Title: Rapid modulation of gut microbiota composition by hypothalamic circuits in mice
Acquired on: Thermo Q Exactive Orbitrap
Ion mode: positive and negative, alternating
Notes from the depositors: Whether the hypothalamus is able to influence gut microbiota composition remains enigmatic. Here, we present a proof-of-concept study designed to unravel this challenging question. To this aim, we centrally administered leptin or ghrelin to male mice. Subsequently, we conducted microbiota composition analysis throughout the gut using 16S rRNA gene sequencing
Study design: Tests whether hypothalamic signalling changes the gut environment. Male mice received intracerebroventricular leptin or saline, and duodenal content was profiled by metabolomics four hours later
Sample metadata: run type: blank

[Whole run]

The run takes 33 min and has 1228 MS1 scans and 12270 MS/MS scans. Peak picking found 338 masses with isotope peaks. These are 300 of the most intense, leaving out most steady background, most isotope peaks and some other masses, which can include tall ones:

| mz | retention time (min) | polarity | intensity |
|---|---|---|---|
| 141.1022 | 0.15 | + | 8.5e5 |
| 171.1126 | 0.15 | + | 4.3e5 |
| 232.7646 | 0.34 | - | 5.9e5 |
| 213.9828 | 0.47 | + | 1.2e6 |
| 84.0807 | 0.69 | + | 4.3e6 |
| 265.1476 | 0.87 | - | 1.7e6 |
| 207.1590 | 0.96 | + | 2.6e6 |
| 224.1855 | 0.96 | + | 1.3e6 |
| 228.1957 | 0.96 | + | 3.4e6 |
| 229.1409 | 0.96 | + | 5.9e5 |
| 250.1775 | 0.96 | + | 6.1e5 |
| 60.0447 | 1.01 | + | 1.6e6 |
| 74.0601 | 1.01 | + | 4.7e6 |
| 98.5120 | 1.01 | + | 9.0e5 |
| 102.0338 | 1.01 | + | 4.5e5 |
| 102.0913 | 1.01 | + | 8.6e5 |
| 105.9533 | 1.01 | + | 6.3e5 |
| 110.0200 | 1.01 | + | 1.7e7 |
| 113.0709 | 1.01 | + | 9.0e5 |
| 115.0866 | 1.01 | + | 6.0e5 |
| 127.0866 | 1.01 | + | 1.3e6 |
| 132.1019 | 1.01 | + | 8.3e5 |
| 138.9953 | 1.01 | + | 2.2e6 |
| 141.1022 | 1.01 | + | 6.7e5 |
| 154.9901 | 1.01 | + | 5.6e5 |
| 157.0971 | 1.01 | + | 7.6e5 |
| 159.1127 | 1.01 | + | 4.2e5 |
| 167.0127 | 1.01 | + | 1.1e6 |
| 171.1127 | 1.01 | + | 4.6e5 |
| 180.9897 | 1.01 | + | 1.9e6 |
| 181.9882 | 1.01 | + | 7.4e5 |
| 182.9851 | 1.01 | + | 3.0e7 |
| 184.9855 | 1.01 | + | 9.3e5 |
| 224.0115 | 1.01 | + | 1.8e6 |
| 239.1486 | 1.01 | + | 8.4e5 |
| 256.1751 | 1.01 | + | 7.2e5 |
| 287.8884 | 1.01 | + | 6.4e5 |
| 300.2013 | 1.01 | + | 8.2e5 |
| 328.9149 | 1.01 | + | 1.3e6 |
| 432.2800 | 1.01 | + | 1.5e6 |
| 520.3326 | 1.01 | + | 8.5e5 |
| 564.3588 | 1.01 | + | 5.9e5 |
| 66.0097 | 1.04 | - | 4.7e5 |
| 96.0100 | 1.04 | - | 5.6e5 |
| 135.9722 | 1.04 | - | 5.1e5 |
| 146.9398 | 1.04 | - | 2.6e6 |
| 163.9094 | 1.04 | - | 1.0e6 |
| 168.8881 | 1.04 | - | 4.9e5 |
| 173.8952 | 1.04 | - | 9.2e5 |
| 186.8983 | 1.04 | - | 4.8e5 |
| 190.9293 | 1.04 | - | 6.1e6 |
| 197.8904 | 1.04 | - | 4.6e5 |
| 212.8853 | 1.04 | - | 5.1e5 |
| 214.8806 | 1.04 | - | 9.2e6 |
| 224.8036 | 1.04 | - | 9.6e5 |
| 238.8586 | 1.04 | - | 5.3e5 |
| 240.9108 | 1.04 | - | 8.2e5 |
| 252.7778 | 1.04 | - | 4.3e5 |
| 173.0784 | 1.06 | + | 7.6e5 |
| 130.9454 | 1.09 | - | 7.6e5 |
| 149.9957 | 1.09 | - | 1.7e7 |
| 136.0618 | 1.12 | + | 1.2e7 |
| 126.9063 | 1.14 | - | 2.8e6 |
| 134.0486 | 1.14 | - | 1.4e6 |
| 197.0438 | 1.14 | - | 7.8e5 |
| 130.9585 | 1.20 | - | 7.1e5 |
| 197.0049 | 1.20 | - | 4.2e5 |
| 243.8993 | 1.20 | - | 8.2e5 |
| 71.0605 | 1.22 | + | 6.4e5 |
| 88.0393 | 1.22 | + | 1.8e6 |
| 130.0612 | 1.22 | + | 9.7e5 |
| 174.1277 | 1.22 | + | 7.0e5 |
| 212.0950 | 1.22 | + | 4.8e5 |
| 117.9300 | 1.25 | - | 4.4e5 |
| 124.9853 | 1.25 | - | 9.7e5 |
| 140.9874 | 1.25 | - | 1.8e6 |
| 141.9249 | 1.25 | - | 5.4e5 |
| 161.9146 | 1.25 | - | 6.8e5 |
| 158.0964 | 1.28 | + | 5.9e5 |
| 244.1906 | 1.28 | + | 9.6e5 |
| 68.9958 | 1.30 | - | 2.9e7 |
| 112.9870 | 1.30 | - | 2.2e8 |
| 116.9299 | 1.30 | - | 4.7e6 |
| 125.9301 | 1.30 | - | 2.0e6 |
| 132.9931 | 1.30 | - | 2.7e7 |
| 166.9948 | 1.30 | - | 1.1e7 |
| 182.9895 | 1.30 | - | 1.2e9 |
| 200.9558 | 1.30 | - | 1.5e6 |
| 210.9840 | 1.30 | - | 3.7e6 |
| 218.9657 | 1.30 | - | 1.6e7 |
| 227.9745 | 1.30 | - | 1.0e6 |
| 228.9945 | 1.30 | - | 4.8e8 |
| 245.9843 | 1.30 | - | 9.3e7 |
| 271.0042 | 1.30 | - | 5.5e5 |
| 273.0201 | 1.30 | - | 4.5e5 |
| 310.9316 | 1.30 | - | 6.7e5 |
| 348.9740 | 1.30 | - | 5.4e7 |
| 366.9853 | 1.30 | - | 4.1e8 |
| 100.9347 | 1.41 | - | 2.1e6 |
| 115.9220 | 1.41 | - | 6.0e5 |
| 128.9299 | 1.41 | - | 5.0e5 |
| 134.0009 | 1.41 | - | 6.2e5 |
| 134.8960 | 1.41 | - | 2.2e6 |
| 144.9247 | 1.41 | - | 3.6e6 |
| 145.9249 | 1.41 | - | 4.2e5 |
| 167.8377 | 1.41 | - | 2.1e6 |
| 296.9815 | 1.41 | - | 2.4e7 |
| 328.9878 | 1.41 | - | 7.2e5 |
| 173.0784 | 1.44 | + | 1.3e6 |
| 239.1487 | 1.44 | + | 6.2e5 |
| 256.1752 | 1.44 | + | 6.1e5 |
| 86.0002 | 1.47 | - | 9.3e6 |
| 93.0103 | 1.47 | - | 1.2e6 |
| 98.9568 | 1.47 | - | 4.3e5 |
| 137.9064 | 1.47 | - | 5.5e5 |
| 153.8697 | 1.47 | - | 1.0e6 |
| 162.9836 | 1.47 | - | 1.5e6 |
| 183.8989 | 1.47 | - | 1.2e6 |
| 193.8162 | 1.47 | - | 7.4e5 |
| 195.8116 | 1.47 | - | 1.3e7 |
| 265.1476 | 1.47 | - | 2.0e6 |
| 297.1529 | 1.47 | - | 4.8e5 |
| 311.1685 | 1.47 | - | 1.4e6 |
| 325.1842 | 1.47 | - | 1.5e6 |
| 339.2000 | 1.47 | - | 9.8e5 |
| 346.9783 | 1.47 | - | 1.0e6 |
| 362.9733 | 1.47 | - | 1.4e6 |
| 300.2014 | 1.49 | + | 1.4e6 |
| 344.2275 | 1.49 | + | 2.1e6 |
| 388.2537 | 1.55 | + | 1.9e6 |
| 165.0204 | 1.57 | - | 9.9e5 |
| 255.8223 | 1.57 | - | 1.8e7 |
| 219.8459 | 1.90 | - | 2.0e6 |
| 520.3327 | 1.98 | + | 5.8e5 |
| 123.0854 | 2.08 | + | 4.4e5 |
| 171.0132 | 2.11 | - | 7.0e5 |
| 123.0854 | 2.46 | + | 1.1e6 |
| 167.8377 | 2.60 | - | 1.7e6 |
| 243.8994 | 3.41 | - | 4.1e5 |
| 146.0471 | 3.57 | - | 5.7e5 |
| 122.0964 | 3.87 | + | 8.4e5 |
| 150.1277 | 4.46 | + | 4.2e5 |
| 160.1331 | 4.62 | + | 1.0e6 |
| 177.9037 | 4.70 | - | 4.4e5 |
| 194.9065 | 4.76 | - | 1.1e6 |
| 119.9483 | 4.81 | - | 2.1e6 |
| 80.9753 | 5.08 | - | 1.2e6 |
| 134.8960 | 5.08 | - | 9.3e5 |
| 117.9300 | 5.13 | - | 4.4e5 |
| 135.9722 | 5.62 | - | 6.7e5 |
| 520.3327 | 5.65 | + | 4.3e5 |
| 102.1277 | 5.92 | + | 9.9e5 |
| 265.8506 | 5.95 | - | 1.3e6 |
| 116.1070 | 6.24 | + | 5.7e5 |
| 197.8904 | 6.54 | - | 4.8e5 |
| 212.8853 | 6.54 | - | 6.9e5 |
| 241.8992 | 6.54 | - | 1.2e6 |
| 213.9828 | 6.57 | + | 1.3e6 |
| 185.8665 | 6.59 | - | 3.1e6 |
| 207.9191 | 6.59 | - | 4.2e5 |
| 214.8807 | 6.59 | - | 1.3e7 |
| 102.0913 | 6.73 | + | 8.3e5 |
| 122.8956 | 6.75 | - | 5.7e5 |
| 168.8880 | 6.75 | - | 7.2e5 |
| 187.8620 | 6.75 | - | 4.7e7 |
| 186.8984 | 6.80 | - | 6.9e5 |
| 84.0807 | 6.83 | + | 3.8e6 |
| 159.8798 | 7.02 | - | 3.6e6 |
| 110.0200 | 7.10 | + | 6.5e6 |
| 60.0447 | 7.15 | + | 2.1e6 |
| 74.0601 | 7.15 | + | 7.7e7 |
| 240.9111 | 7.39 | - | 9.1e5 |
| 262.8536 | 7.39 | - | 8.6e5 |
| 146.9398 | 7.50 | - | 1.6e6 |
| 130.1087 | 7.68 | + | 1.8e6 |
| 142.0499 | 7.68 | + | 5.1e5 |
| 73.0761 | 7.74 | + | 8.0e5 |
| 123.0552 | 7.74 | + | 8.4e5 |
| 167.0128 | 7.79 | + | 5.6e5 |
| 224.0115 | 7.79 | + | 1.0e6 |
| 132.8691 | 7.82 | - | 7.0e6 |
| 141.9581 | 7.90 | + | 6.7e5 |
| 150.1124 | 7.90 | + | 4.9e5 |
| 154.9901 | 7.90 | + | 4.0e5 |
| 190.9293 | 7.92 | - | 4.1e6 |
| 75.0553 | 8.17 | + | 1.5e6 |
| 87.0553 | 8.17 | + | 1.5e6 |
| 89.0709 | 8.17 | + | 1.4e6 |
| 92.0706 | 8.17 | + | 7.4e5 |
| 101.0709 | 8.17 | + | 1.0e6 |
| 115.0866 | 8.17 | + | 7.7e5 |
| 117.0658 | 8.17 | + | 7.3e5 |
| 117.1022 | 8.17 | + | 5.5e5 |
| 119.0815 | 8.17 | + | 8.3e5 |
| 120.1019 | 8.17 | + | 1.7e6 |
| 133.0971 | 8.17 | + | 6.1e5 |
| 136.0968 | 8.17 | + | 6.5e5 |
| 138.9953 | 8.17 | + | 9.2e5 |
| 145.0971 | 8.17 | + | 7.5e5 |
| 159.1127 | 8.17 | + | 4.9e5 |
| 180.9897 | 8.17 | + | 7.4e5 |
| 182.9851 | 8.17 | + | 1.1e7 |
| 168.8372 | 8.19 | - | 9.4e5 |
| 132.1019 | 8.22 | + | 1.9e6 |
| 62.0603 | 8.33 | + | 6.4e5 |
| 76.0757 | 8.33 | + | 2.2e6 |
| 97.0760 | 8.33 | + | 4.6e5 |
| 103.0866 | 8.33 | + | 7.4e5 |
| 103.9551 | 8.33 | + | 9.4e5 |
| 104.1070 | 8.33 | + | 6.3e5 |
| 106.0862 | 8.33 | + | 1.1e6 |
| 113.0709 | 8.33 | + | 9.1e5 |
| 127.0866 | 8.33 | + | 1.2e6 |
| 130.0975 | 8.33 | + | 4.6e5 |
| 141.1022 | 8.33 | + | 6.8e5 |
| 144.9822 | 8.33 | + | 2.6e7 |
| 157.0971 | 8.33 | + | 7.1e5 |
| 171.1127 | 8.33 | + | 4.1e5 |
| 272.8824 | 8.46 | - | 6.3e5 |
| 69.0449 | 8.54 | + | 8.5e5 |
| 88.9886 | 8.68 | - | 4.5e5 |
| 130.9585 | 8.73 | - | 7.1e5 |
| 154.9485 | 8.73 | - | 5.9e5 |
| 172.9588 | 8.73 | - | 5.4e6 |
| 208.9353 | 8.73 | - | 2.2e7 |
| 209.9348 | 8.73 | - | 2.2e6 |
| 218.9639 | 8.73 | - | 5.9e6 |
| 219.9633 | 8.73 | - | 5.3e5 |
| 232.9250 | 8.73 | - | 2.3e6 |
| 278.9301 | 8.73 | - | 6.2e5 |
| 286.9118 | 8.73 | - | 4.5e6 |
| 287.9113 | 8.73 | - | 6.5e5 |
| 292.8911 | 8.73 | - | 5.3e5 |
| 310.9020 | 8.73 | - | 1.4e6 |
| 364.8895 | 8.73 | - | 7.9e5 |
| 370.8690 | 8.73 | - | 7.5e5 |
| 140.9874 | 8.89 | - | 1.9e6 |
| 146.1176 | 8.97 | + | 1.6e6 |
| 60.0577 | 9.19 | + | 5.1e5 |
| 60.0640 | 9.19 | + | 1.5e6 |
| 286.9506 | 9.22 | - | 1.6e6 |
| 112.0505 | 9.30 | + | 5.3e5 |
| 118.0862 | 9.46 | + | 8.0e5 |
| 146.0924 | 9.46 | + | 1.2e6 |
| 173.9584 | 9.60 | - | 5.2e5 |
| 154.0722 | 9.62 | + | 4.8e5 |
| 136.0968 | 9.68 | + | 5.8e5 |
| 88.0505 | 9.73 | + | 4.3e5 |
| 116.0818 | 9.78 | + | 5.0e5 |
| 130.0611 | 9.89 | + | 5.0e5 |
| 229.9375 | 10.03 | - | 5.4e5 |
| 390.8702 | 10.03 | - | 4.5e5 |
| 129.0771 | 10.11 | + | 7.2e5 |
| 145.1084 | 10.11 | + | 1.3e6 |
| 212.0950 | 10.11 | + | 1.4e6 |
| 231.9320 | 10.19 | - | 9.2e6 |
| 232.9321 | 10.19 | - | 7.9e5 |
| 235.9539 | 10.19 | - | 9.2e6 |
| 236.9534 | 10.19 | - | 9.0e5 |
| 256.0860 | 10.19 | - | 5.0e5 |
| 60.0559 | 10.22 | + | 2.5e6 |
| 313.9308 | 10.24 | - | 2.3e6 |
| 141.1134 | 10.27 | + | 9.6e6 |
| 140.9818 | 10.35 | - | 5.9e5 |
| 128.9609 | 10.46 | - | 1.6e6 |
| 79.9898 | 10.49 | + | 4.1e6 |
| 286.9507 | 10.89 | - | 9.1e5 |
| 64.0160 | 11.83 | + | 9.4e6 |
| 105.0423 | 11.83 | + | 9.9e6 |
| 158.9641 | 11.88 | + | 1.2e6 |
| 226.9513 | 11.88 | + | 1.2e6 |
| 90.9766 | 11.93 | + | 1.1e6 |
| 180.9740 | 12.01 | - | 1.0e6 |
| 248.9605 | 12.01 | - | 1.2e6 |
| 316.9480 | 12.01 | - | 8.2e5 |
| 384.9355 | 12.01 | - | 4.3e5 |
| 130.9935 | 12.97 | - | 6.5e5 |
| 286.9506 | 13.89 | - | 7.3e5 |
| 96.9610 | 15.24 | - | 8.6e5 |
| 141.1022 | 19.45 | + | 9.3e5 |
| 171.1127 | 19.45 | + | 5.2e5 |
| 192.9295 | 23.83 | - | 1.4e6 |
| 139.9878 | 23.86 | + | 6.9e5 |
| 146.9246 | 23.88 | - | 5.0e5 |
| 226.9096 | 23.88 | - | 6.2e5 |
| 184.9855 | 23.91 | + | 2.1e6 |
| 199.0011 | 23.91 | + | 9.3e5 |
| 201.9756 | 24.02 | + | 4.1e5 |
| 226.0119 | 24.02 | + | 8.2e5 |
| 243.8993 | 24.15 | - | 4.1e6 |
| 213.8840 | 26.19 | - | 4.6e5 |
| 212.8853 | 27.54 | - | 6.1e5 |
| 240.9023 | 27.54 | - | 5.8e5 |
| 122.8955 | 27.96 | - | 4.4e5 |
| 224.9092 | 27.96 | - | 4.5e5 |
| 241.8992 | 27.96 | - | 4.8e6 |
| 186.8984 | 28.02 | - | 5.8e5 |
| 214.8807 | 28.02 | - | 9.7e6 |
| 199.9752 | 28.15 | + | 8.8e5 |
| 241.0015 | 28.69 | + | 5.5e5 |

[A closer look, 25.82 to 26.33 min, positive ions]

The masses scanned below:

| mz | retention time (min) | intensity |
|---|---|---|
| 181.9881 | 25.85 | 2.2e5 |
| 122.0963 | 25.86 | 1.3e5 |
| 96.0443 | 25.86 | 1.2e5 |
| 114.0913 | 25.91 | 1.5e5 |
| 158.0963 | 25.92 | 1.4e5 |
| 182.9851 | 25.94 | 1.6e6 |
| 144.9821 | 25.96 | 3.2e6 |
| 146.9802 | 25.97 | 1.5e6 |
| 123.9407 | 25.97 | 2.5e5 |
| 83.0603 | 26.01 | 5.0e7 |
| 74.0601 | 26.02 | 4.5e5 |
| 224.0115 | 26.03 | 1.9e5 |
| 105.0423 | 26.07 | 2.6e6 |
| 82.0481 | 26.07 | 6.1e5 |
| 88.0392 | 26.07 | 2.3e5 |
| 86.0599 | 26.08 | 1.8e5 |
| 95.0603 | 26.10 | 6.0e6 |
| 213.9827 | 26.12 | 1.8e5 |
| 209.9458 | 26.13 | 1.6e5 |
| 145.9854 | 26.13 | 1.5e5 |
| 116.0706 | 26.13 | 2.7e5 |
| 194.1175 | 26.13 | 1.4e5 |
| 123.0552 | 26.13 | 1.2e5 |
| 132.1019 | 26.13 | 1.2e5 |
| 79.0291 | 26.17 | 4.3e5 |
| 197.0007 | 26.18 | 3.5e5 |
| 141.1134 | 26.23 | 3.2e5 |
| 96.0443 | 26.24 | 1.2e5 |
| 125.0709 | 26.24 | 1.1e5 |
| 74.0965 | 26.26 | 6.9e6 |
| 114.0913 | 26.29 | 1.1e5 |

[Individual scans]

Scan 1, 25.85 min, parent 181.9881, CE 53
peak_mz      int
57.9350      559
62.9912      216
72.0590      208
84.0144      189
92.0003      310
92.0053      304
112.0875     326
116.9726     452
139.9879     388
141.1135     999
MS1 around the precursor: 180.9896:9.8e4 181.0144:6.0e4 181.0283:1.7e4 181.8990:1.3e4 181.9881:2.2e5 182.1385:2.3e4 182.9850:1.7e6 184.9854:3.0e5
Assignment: Formula: undetermined. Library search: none.

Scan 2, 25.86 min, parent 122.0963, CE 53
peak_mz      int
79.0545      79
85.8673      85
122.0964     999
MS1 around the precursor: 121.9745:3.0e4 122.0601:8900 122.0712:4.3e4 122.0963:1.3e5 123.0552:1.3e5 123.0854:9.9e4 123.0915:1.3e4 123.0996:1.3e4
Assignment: The ion is C8H12N+. A better scan would help confirm this.

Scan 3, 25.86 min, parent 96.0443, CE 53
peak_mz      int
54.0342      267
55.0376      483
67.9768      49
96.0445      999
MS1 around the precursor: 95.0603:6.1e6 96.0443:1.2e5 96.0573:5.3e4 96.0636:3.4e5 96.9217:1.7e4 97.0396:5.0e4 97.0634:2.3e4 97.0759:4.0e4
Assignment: The ion is C5H6NO+. The spectrum may be mixed.

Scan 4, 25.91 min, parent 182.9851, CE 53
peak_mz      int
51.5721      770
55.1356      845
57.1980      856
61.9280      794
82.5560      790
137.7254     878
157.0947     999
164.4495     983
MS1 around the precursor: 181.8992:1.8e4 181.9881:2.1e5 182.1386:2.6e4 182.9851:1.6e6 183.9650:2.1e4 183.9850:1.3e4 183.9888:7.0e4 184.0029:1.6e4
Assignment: Likely inorganic or metal-containing ion. A better scan would help confirm this. Estimated probability 0.78.

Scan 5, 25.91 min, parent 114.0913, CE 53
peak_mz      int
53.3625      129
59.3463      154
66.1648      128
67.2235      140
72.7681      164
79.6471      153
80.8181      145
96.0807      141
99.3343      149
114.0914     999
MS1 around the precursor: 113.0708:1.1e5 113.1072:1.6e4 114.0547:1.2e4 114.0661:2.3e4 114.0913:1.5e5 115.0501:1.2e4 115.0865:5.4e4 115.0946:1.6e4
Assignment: The ion is C6H12NO+. This ion alone may not settle the call. Much of the strong signal is not assigned to this ion.

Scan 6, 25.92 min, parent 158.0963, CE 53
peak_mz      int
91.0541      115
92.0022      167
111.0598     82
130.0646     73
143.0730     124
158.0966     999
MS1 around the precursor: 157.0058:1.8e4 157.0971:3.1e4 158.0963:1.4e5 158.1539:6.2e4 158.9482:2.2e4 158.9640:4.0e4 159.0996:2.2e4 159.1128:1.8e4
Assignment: The ion is C11H12N+. Estimated probability 0.94.
Ranked candidates for C11H11N [M+H]+:
- 7-methyl-4H-1-benzazepine, Cc1ccc2c(c1)=CCC=CN=2 16%
- 2-[(E)-prop-1-enyl]-3H-indole, CC=CC1=Nc2ccccc2C1 6%
- 1-ethylidene-3-methylideneisoindole, C=c1[nH]c(=CC)c2ccccc12 6%
- none of these 72%
Fragment ions:
- 91.0541 C7H7+ loss of C4H5N
- 130.0646 C9H8N+ loss of C2H4
- 143.0730 C10H9N+•
- 158.0966 precursor

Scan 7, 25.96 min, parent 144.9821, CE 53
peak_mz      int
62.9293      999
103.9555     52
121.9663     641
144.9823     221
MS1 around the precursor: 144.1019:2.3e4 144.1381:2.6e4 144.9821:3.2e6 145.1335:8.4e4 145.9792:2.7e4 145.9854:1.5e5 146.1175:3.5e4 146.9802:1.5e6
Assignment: Likely inorganic or metal-containing ion. Estimated probability 0.80.

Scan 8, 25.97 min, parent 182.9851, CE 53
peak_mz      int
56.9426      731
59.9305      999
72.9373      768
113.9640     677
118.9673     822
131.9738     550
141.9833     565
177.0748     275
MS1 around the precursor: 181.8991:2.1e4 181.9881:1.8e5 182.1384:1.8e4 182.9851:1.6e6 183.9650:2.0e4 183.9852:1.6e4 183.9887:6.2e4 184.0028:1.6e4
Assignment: Likely inorganic or metal-containing ion. Estimated probability 0.80.

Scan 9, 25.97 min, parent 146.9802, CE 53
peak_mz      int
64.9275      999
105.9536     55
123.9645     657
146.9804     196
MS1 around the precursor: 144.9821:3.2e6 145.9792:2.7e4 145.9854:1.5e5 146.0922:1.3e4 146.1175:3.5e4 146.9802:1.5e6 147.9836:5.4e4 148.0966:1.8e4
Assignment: Likely inorganic or metal-containing ion. Estimated probability 0.80.

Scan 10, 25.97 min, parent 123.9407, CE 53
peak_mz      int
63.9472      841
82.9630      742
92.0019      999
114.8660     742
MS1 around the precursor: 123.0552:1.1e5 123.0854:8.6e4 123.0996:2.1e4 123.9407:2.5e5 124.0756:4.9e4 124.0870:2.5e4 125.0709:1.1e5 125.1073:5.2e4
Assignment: Likely inorganic or metal-containing ion. Estimated probability 0.65.

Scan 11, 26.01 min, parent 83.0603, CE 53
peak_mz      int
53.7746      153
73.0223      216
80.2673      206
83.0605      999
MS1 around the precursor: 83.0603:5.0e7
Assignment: The ion is C4H7N2+. A better scan would help confirm this.

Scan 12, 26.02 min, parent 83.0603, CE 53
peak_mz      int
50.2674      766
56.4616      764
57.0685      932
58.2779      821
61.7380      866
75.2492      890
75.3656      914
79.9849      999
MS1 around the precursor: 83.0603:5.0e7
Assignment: The ion is C4H7N2+. A better scan would help confirm this. Much of the strong signal is not assigned to this ion.

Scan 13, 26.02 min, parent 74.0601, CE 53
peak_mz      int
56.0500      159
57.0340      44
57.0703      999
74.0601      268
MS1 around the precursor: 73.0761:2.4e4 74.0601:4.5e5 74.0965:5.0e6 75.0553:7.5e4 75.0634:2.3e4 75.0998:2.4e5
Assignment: Likely formula C3H7NO ([M+H]+, ion C3H8NO+). The spectrum may be mixed.

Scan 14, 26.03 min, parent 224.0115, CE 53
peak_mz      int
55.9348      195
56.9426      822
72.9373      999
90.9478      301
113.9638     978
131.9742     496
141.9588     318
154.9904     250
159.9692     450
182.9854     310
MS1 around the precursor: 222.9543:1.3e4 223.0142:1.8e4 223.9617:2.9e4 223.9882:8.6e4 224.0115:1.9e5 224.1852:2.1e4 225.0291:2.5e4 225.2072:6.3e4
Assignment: Likely inorganic or metal-containing ion. Estimated probability 0.80.

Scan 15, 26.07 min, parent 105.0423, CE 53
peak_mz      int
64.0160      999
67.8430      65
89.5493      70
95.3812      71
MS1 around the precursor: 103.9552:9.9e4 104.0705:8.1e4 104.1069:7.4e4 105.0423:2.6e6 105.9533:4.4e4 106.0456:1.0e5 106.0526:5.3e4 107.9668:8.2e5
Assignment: The ion is C4H6N2Na+. This ion alone may not settle the call. Estimated probability 0.98.
Fragment ions:
- 64.0160 C2H3NNa+ loss of C2H3N

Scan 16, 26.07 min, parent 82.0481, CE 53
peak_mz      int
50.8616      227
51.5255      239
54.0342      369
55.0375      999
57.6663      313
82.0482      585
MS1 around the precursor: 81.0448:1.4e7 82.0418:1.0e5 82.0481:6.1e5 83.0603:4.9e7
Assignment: The ion is C4H5N2+. The selected precursor is its M+1 isotope peak.

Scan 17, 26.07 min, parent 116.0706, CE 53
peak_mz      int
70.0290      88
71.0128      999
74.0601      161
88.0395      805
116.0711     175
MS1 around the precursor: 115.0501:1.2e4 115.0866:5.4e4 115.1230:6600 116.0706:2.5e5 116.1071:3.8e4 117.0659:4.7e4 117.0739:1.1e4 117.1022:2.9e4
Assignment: Likely formula C5H9NO2 ([M+H]+, ion C5H10NO2+). Estimated probability 0.90.
Ranked candidates for C5H9NO2 [M+H]+:
- 3-ethoxyprop-2-enamide, CCOC=CC(N)=O 10%
- none of these 90%
Fragment ions:
- 70.0290 C3H4NO+ loss of C2H6O
- 71.0128 C3H3O2+ loss of C2H7N
- 74.0601 C3H8NO+ loss of C2H2O
- 88.0395 C3H6NO2+ loss of C2H4
- 116.0711 precursor

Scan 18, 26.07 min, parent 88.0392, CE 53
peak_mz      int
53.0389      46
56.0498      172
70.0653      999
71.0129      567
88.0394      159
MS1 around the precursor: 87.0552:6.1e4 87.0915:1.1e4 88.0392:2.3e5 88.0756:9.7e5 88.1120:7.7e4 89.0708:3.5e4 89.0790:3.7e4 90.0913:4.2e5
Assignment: The ion is C3H6NO2+. The spectrum may be mixed.

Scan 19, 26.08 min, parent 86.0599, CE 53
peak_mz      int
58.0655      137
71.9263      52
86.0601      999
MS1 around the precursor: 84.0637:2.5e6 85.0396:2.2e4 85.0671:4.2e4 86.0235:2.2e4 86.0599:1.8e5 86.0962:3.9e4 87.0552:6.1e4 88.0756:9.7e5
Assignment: The ion is C4H8NO+. A better scan would help confirm this. Estimated probability 0.95.
Ranked candidates for C4H7NO [M+H]+:
- 1,3-dimethylaziridin-2-one, CC1C(=O)N1C 8%
- 3-ethylaziridin-2-one, CCC1NC1=O 3%
- none of these 89%
Fragment ions:
- 58.0655 C3H8N+ loss of CO
- 86.0601 precursor

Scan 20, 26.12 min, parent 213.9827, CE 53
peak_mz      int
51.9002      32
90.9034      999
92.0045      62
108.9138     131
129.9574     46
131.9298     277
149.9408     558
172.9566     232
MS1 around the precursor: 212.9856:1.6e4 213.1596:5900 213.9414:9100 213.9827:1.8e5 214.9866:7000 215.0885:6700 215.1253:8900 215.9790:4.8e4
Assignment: Likely inorganic or metal-containing ion. Estimated probability 0.80.

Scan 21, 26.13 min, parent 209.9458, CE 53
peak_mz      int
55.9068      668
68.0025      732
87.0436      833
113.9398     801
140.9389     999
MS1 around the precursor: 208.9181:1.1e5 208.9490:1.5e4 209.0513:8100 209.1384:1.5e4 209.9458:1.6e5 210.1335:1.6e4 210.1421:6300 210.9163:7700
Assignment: Likely inorganic or metal-containing ion. Estimated probability 0.65.

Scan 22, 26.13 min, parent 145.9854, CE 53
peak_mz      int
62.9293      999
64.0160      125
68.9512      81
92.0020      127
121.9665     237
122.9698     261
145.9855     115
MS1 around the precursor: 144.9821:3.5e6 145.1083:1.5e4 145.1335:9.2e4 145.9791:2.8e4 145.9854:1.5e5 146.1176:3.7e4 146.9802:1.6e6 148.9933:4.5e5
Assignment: Likely inorganic or metal-containing ion. Estimated probability 0.80.

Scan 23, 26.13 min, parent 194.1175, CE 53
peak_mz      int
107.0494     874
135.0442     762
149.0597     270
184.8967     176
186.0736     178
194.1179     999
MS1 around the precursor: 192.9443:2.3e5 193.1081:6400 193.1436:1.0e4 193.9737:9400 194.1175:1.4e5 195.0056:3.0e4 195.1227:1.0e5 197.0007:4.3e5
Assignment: Neutral losses: C2H7N to 149.0597, C3H9N to 135.0442. Formula: undetermined. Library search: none.

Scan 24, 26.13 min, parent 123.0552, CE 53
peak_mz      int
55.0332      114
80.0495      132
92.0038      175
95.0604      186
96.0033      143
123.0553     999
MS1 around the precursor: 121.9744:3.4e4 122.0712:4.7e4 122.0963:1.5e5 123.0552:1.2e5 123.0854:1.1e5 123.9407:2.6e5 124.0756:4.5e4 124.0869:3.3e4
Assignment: The ion is C6H7N2O+. The spectrum may be mixed.

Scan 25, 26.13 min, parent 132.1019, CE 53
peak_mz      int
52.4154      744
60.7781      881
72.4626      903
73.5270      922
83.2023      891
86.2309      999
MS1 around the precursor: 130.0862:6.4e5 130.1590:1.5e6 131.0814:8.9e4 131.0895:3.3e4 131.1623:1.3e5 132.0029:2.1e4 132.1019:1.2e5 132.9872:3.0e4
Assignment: The ion is C6H14NO2+. A better scan would help confirm this. Much of the strong signal is not assigned to this ion.

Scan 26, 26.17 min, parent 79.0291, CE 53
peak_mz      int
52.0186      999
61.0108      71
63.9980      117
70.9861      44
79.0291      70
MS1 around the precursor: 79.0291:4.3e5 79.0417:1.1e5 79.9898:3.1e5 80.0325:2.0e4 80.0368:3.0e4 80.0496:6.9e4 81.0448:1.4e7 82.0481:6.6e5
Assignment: Likely formula C4H2N2 ([M+H]+, ion C4H3N2+). Estimated probability 0.97.
Ranked candidates for C4H2N2 [M+H]+:
- fumaronitrile, N#CC=CC#N 23%
- none of these 77%
Fragment ions:
- 52.0186 C3H2N+ loss of HCN
- 79.0291 precursor

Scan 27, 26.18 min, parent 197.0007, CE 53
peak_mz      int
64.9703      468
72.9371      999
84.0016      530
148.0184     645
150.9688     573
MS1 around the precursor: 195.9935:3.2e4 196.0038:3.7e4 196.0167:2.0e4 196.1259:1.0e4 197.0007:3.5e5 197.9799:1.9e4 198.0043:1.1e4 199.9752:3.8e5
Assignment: Likely inorganic or metal-containing ion. Estimated probability 0.65.

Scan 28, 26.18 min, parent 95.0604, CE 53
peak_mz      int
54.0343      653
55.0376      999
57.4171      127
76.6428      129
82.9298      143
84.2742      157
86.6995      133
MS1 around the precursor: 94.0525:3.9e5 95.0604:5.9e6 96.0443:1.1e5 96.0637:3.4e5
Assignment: The ion is C5H7N2+. Much of the strong signal is not assigned to this ion.

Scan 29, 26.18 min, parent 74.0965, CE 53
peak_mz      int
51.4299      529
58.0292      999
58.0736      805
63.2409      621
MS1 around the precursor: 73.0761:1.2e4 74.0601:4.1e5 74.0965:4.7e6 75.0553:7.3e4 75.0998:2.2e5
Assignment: Best ion formula, uncertain: C4H12N+. Much of the strong signal is not assigned to this ion.

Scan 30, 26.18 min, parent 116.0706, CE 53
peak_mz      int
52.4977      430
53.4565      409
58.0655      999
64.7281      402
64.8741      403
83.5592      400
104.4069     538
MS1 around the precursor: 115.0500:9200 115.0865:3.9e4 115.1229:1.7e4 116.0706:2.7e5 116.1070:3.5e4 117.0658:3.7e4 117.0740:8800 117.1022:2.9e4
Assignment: The ion is C5H10NO2+. A better scan would help confirm this. Much of the strong signal is not assigned to this ion.

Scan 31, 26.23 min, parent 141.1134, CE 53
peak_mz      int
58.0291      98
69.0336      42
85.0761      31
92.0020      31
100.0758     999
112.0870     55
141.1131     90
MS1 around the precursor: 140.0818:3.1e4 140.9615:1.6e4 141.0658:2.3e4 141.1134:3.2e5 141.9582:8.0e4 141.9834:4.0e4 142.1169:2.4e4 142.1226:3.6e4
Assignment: The ion is C6H13N4+.

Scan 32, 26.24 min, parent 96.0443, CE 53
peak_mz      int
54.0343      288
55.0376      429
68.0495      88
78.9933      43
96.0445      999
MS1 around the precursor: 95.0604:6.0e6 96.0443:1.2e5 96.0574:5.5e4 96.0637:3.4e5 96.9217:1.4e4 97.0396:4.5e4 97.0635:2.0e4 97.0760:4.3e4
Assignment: The ion is C5H6NO+. The spectrum may be mixed.

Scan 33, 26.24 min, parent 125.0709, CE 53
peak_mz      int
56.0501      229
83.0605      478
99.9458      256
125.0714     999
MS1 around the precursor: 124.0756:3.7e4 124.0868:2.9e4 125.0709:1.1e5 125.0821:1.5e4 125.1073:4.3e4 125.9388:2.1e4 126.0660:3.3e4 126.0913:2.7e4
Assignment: Likely formula C6H8N2O ([M+H]+, ion C6H9N2O+). Estimated probability 0.81.
Fragment ions:
- 56.0501 C3H6N+ loss of C3H3NO
- 83.0605 C4H7N2+ loss of C2H2O
- 125.0714 precursor

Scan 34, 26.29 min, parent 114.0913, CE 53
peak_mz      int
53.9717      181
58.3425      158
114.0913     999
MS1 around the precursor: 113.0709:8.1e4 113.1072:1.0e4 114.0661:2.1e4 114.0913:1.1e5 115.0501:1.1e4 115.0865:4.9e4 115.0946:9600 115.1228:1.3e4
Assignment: The ion is C6H12NO+. This ion alone may not settle the call.

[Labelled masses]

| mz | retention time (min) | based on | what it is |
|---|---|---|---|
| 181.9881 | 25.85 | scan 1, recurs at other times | no label (perhaps background, or a peak's tail) |
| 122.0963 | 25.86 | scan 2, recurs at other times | probably C8H12N+ (perhaps background, or a peak's tail) |
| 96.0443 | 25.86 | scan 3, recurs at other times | probably C5H6NO+ (the spectrum may be mixed) (perhaps background, or a peak's tail) |
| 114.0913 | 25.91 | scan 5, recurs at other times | probably C6H12NO+ (the spectrum may be mixed) (perhaps background, or a peak's tail) |
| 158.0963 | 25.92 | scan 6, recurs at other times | C11H12N+ (perhaps background, or a peak's tail) |
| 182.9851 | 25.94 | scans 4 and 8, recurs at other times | probably an inorganic or metal-containing ion (perhaps background, or a peak's tail) |
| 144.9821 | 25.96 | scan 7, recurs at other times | probably an inorganic or metal-containing ion (perhaps background, or a peak's tail) |
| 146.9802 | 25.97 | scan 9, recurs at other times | probably an inorganic or metal-containing ion (perhaps background, or a peak's tail) |
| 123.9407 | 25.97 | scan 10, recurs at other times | probably an inorganic or metal-containing ion (perhaps background, or a peak's tail) |
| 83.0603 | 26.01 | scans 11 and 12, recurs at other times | probably C4H7N2+ (perhaps background, or a peak's tail) |
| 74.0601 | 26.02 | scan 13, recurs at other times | probably C3H7NO [M+H]+ (the spectrum may be mixed) (perhaps background, or a peak's tail) |
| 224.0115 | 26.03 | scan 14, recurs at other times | probably an inorganic or metal-containing ion (perhaps background, or a peak's tail) |
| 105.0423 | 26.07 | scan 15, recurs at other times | probably C4H6N2Na+ (perhaps background, or a peak's tail) |
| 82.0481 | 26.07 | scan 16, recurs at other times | perhaps an isotope peak of C4H5N2+ (perhaps background, or a peak's tail) |
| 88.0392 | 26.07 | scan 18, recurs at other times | probably C3H6NO2+ (the spectrum may be mixed) (perhaps background, or a peak's tail) |
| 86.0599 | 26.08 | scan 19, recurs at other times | probably C4H8NO+ (perhaps background, or a peak's tail) |
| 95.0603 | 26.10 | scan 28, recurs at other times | probably C5H7N2+ (the spectrum may be mixed) (perhaps background, or a peak's tail) |
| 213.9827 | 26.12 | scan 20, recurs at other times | probably an inorganic or metal-containing ion (perhaps background, or a peak's tail) |
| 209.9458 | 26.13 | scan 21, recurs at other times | probably an inorganic or metal-containing ion (perhaps background, or a peak's tail) |
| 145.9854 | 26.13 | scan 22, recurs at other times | probably an inorganic or metal-containing ion (perhaps background, or a peak's tail) |
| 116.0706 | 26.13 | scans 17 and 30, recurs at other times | probably C5H9NO2 [M+H]+ (perhaps background, or a peak's tail) |
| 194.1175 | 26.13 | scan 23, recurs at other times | no label (perhaps background, or a peak's tail) |
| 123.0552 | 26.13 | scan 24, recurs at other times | probably C6H7N2O+ (the spectrum may be mixed) (perhaps background, or a peak's tail) |
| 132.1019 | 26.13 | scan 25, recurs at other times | probably C6H14NO2+ (the spectrum may be mixed) (perhaps background, or a peak's tail) |
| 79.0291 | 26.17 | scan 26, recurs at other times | probably C4H2N2 [M+H]+ (perhaps background, or a peak's tail) |
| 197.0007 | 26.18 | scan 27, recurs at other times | probably an inorganic or metal-containing ion (perhaps background, or a peak's tail) |
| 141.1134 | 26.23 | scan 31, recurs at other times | probably C6H13N4+ (perhaps background, or a peak's tail) |
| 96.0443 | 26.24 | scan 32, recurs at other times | probably C5H6NO+ (the spectrum may be mixed) (perhaps background, or a peak's tail) |
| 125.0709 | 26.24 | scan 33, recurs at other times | probably C6H8N2O [M+H]+ (perhaps background, or a peak's tail) |
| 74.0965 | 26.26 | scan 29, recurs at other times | tentatively C4H12N+ (the spectrum may be mixed) (perhaps background, or a peak's tail) |
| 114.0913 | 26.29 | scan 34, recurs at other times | probably C6H12NO+ (perhaps background, or a peak's tail) |